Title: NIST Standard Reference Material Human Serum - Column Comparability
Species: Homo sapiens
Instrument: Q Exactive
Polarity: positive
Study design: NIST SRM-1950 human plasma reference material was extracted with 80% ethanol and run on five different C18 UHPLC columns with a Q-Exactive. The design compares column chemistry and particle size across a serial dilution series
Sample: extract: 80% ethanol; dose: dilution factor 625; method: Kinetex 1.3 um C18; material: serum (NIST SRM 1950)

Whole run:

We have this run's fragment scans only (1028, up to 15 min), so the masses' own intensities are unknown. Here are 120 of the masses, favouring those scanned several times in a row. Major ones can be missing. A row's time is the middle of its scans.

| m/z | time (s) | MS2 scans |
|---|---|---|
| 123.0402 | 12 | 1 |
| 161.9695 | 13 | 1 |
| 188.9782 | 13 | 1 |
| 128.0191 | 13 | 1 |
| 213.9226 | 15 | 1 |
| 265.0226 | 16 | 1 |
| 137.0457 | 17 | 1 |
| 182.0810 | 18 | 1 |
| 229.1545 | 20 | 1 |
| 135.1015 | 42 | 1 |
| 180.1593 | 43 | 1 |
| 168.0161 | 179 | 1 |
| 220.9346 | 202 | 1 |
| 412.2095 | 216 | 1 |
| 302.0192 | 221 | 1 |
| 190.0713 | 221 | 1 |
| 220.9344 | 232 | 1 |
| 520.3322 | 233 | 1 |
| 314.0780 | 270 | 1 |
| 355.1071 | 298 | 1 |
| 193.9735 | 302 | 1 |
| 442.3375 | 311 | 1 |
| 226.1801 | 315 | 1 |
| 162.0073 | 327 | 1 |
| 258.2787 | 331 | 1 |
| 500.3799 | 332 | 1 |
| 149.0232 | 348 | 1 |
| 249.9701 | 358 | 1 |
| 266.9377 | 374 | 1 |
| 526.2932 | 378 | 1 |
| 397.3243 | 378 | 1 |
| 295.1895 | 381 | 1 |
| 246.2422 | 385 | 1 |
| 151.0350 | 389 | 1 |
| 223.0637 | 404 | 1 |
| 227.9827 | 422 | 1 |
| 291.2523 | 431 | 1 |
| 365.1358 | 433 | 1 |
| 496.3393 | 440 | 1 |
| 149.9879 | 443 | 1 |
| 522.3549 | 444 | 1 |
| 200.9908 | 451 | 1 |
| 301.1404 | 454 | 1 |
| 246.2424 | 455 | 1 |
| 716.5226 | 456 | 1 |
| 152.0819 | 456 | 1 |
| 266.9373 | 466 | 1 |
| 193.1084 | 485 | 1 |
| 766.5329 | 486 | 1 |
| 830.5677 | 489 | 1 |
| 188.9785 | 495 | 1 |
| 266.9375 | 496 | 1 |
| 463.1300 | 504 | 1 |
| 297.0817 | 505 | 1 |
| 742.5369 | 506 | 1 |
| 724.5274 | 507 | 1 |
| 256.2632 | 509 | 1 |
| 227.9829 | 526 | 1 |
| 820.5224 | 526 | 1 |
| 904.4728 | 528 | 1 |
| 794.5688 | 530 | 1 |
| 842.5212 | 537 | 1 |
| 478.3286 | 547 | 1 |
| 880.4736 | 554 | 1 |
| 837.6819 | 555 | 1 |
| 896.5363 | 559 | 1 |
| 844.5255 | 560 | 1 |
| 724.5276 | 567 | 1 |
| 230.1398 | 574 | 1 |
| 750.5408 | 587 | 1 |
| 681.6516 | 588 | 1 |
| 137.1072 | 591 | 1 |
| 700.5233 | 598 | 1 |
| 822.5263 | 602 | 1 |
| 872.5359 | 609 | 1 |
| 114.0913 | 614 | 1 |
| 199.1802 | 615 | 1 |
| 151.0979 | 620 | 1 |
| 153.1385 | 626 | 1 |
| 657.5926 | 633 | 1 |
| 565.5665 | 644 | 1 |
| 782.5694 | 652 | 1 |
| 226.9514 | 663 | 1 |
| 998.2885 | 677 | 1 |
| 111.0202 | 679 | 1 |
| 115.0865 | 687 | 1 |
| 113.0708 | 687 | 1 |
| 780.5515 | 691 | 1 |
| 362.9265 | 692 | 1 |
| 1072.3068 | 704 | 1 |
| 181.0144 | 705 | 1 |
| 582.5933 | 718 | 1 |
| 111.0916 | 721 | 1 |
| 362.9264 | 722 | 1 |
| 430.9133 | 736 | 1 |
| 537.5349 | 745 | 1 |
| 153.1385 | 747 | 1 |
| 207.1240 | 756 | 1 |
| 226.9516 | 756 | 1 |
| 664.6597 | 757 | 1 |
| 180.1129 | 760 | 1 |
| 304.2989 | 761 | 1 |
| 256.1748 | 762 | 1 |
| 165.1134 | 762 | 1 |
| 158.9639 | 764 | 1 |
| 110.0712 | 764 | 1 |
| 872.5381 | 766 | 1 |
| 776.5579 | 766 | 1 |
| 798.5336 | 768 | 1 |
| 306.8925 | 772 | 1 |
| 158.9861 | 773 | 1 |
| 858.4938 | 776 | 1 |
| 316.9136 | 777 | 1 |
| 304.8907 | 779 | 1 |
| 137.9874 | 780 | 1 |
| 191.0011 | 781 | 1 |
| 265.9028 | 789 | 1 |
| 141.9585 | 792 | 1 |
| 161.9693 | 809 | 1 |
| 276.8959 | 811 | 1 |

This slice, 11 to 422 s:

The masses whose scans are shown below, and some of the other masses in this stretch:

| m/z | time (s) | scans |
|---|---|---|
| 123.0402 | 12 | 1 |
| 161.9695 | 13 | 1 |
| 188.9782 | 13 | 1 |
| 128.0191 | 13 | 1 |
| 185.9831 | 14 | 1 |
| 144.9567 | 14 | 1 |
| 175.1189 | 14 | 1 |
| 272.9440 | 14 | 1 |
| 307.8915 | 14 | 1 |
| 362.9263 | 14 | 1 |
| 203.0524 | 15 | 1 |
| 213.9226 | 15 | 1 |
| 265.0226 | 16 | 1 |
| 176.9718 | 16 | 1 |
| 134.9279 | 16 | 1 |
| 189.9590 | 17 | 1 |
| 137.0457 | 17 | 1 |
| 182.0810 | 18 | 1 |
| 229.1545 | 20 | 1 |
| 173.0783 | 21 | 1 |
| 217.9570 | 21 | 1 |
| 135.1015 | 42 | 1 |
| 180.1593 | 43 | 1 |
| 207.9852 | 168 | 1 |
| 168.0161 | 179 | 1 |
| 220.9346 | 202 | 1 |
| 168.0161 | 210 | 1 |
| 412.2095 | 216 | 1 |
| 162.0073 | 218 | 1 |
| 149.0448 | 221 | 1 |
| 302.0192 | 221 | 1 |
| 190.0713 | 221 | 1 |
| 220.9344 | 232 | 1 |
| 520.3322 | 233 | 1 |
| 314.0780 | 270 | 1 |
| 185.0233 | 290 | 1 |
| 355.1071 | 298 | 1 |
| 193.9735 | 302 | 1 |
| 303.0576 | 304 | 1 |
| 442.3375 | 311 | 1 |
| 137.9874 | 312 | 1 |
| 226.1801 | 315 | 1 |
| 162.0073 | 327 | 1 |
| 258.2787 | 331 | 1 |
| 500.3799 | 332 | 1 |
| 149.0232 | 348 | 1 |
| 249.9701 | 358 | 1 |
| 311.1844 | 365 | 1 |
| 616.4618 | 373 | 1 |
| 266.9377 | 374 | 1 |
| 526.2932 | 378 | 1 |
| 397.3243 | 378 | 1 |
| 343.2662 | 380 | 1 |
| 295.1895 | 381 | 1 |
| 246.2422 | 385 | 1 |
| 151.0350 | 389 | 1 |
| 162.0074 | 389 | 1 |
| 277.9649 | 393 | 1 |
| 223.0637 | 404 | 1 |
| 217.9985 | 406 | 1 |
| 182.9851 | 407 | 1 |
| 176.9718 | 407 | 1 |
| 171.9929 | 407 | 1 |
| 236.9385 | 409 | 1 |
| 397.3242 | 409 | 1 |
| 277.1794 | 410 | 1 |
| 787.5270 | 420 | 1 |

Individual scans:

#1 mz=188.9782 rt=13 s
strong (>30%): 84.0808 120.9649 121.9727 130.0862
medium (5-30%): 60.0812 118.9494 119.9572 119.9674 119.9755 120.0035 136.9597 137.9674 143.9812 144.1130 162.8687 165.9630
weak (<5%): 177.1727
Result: Reads as inorganic or metal-containing ion. Estimated probability 0.80.

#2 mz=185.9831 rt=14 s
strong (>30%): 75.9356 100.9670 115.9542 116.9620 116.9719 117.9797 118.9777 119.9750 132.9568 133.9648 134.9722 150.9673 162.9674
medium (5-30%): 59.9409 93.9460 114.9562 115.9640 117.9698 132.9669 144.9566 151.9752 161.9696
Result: Reads as inorganic or metal-containing ion. Estimated probability 0.80.

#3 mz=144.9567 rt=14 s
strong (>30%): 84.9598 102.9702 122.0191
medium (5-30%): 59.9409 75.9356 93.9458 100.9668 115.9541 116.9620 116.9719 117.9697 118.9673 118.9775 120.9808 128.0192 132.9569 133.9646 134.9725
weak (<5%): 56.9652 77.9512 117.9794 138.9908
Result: Reads as inorganic or metal-containing ion. Estimated probability 0.80.

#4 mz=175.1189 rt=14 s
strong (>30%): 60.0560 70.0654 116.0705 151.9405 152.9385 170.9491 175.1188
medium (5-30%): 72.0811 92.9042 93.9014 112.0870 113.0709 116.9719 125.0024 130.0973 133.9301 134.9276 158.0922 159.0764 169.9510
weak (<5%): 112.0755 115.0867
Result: Composition C6H15N4O2+; not identified further. Much of the strong signal is not assigned to this ion.

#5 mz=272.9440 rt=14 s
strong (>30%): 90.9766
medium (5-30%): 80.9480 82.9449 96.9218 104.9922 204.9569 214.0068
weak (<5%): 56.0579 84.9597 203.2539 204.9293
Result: Reads as inorganic or metal-containing ion. Estimated probability 0.80.

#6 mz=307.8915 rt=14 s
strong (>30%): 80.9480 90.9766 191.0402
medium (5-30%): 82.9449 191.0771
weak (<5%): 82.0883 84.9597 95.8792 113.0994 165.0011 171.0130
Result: Reads as inorganic or metal-containing ion. Estimated probability 0.80.

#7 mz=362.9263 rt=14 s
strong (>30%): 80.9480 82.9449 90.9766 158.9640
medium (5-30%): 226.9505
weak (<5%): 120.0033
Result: Reads as salt cluster ion. Estimated probability 0.80.

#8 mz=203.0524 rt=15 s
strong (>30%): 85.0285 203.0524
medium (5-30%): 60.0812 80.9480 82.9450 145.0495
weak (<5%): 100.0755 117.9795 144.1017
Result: Ion formula probably C6H12NaO6+. Estimated probability 0.52.
Annotated peaks:
85.0285 = C4H5O2+
145.0495 = C6H9O4+
203.0524 = C6H12NaO6+ precursor

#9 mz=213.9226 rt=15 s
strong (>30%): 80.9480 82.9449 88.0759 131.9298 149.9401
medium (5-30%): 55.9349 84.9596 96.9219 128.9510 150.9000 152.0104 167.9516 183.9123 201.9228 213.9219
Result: Reads as inorganic or metal-containing ion. Estimated probability 0.80.

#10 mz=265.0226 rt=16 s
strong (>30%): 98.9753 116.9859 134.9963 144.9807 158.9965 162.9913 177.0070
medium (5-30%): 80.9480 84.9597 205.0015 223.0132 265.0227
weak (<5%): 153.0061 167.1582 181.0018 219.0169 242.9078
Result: Reads as calcium adduct ion (CaC7H13O8+). Estimated probability 0.92.

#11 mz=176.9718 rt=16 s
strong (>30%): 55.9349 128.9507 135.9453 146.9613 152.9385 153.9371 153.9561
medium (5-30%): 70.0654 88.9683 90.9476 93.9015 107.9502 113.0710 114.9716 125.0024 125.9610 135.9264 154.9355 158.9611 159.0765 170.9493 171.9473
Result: Reads as inorganic or metal-containing ion. Estimated probability 0.80.

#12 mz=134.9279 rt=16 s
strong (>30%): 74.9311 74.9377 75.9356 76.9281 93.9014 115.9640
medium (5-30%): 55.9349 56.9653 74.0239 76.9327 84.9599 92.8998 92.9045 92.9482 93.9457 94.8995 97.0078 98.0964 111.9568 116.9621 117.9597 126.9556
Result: Reads as inorganic or metal-containing ion. Estimated probability 0.80.

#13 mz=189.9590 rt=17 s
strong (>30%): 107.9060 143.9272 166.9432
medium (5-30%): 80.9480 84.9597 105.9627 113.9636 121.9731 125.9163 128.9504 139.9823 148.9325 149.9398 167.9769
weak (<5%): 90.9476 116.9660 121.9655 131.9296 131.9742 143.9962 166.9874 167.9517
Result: Reads as inorganic or metal-containing ion. Estimated probability 0.80.

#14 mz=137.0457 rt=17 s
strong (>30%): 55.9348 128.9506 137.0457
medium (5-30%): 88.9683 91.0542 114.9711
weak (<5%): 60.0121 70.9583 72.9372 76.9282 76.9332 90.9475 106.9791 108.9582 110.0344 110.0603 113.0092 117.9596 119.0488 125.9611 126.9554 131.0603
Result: Composition C5H5N4O+; not identified further. A better scan would help confirm this.

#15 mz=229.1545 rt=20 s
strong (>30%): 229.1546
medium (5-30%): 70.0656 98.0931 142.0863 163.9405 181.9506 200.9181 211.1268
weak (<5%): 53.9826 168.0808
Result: Composition C11H21N2O3+; not identified further. A better scan would help confirm this.

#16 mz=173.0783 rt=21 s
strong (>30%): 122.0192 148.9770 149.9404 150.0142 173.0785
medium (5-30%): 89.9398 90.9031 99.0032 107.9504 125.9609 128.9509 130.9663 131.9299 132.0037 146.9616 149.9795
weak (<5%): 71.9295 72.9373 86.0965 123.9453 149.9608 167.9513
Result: Composition C6H14NaO4+; not identified further. This ion alone may not settle the call. Much of the strong signal is not assigned to this ion.

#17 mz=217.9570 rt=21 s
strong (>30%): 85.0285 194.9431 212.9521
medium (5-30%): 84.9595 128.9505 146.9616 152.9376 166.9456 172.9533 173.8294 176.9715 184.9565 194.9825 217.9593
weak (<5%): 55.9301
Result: Reads as inorganic or metal-containing ion. Estimated probability 0.80.

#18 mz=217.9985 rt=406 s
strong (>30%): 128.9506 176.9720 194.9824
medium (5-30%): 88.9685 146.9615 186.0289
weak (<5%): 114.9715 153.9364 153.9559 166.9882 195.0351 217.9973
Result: Reads as inorganic or metal-containing ion. Estimated probability 0.80.

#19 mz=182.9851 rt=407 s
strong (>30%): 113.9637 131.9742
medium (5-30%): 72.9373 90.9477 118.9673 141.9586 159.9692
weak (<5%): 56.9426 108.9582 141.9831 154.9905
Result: Reads as inorganic or metal-containing ion. Estimated probability 0.80.

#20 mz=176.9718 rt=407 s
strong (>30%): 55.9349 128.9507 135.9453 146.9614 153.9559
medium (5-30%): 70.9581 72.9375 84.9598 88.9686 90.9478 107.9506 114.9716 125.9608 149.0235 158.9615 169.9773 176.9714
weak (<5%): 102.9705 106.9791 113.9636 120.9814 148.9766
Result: Reads as inorganic or metal-containing ion. Estimated probability 0.80.

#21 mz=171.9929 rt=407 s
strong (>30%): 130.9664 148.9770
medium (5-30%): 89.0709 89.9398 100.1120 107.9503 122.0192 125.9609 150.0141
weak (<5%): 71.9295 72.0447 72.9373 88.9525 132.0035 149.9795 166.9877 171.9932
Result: Reads as inorganic or metal-containing ion. Estimated probability 0.80.

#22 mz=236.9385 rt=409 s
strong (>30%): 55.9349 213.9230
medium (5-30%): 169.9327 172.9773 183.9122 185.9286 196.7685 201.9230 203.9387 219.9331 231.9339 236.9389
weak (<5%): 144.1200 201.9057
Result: Reads as inorganic or metal-containing ion. Estimated probability 0.80.

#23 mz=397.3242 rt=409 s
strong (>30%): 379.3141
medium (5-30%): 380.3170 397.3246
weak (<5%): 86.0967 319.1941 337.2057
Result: Candidate ion formulas, none certain: C23H45N2OS+ 0.26. Losses from the precursor: H2O to 379.3141.

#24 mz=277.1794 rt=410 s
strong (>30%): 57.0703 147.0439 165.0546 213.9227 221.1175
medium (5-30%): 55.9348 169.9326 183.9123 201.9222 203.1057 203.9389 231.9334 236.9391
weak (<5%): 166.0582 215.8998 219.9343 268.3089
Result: Composition C17H25O3+; not identified further. Estimated probability 0.93.
Annotated peaks:
57.0703 = C4H9+
147.0439 = C9H7O2+ (loss of C8H18O)
165.0546 = C9H9O3+ (loss of C8H16)
221.1175 = C13H17O3+ (loss of C4H8)

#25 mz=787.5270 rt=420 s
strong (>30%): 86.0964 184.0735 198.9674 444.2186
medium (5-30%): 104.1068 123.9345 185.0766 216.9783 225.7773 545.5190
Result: Unassigned.

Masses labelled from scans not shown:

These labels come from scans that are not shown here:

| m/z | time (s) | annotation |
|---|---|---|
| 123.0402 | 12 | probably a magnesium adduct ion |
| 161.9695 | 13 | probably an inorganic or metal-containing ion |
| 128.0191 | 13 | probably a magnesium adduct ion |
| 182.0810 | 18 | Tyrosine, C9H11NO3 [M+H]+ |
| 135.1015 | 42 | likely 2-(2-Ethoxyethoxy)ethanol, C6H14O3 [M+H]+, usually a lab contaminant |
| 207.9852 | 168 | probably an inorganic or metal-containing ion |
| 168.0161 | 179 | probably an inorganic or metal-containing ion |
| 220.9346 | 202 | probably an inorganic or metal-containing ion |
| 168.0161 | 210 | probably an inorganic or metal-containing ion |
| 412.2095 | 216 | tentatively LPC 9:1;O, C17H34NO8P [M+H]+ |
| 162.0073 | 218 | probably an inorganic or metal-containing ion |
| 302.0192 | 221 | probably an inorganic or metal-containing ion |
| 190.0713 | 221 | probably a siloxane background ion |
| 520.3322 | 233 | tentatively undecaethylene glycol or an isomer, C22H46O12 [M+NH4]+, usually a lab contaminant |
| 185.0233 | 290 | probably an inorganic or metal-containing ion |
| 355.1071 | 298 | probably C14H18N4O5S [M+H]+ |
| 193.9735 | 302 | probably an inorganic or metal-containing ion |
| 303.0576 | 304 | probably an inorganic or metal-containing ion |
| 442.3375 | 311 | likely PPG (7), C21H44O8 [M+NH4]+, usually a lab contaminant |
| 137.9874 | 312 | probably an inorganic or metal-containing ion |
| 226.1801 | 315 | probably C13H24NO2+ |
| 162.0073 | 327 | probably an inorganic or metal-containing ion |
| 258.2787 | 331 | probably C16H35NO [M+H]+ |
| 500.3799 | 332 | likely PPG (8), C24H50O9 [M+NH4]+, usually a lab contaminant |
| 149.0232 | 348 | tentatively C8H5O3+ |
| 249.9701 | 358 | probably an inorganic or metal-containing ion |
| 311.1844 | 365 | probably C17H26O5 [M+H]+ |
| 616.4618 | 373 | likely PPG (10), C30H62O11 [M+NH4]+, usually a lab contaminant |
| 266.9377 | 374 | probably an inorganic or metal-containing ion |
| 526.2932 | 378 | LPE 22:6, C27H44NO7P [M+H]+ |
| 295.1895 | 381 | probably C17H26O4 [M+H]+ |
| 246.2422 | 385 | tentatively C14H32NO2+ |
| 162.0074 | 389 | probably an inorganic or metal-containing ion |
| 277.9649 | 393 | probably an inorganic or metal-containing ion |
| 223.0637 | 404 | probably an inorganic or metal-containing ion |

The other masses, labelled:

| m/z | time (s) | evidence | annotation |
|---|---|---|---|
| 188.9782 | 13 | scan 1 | probably an inorganic or metal-containing ion |
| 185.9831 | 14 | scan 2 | probably an inorganic or metal-containing ion |
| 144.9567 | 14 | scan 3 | probably an inorganic or metal-containing ion |
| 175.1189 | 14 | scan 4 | probably C6H15N4O2+ (the spectrum may be mixed) |
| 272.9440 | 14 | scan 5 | probably an inorganic or metal-containing ion |
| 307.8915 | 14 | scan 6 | probably an inorganic or metal-containing ion |
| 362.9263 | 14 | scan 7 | probably a salt cluster ion |
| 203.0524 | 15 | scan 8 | tentatively C6H12NaO6+ |
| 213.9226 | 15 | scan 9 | probably an inorganic or metal-containing ion |
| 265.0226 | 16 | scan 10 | probably a calcium adduct ion |
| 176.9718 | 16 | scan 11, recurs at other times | probably an inorganic or metal-containing ion (perhaps background, or a peak's tail) |
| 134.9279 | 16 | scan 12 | probably an inorganic or metal-containing ion |
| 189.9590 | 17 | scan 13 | probably an inorganic or metal-containing ion |
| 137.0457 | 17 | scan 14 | probably C5H5N4O+ |
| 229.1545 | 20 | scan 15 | probably C11H21N2O3+ |
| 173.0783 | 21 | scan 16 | probably C6H14NaO4+ (the spectrum may be mixed) |
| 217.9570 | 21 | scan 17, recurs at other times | probably an inorganic or metal-containing ion (perhaps background, or a peak's tail) |
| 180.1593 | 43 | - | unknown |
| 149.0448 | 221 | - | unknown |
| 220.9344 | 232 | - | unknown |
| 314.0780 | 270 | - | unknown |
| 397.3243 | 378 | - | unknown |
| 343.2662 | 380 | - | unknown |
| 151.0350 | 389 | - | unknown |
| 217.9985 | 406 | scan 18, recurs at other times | probably an inorganic or metal-containing ion (perhaps background, or a peak's tail) |
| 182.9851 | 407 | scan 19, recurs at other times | probably an inorganic or metal-containing ion (perhaps background, or a peak's tail) |
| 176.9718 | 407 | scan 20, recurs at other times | probably an inorganic or metal-containing ion (perhaps background, or a peak's tail) |
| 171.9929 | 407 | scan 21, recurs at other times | probably an inorganic or metal-containing ion (perhaps background, or a peak's tail) |
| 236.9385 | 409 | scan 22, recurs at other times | probably an inorganic or metal-containing ion (perhaps background, or a peak's tail) |
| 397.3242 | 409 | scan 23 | unknown |
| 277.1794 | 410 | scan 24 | C17H25O3+ |
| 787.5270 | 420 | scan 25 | unknown |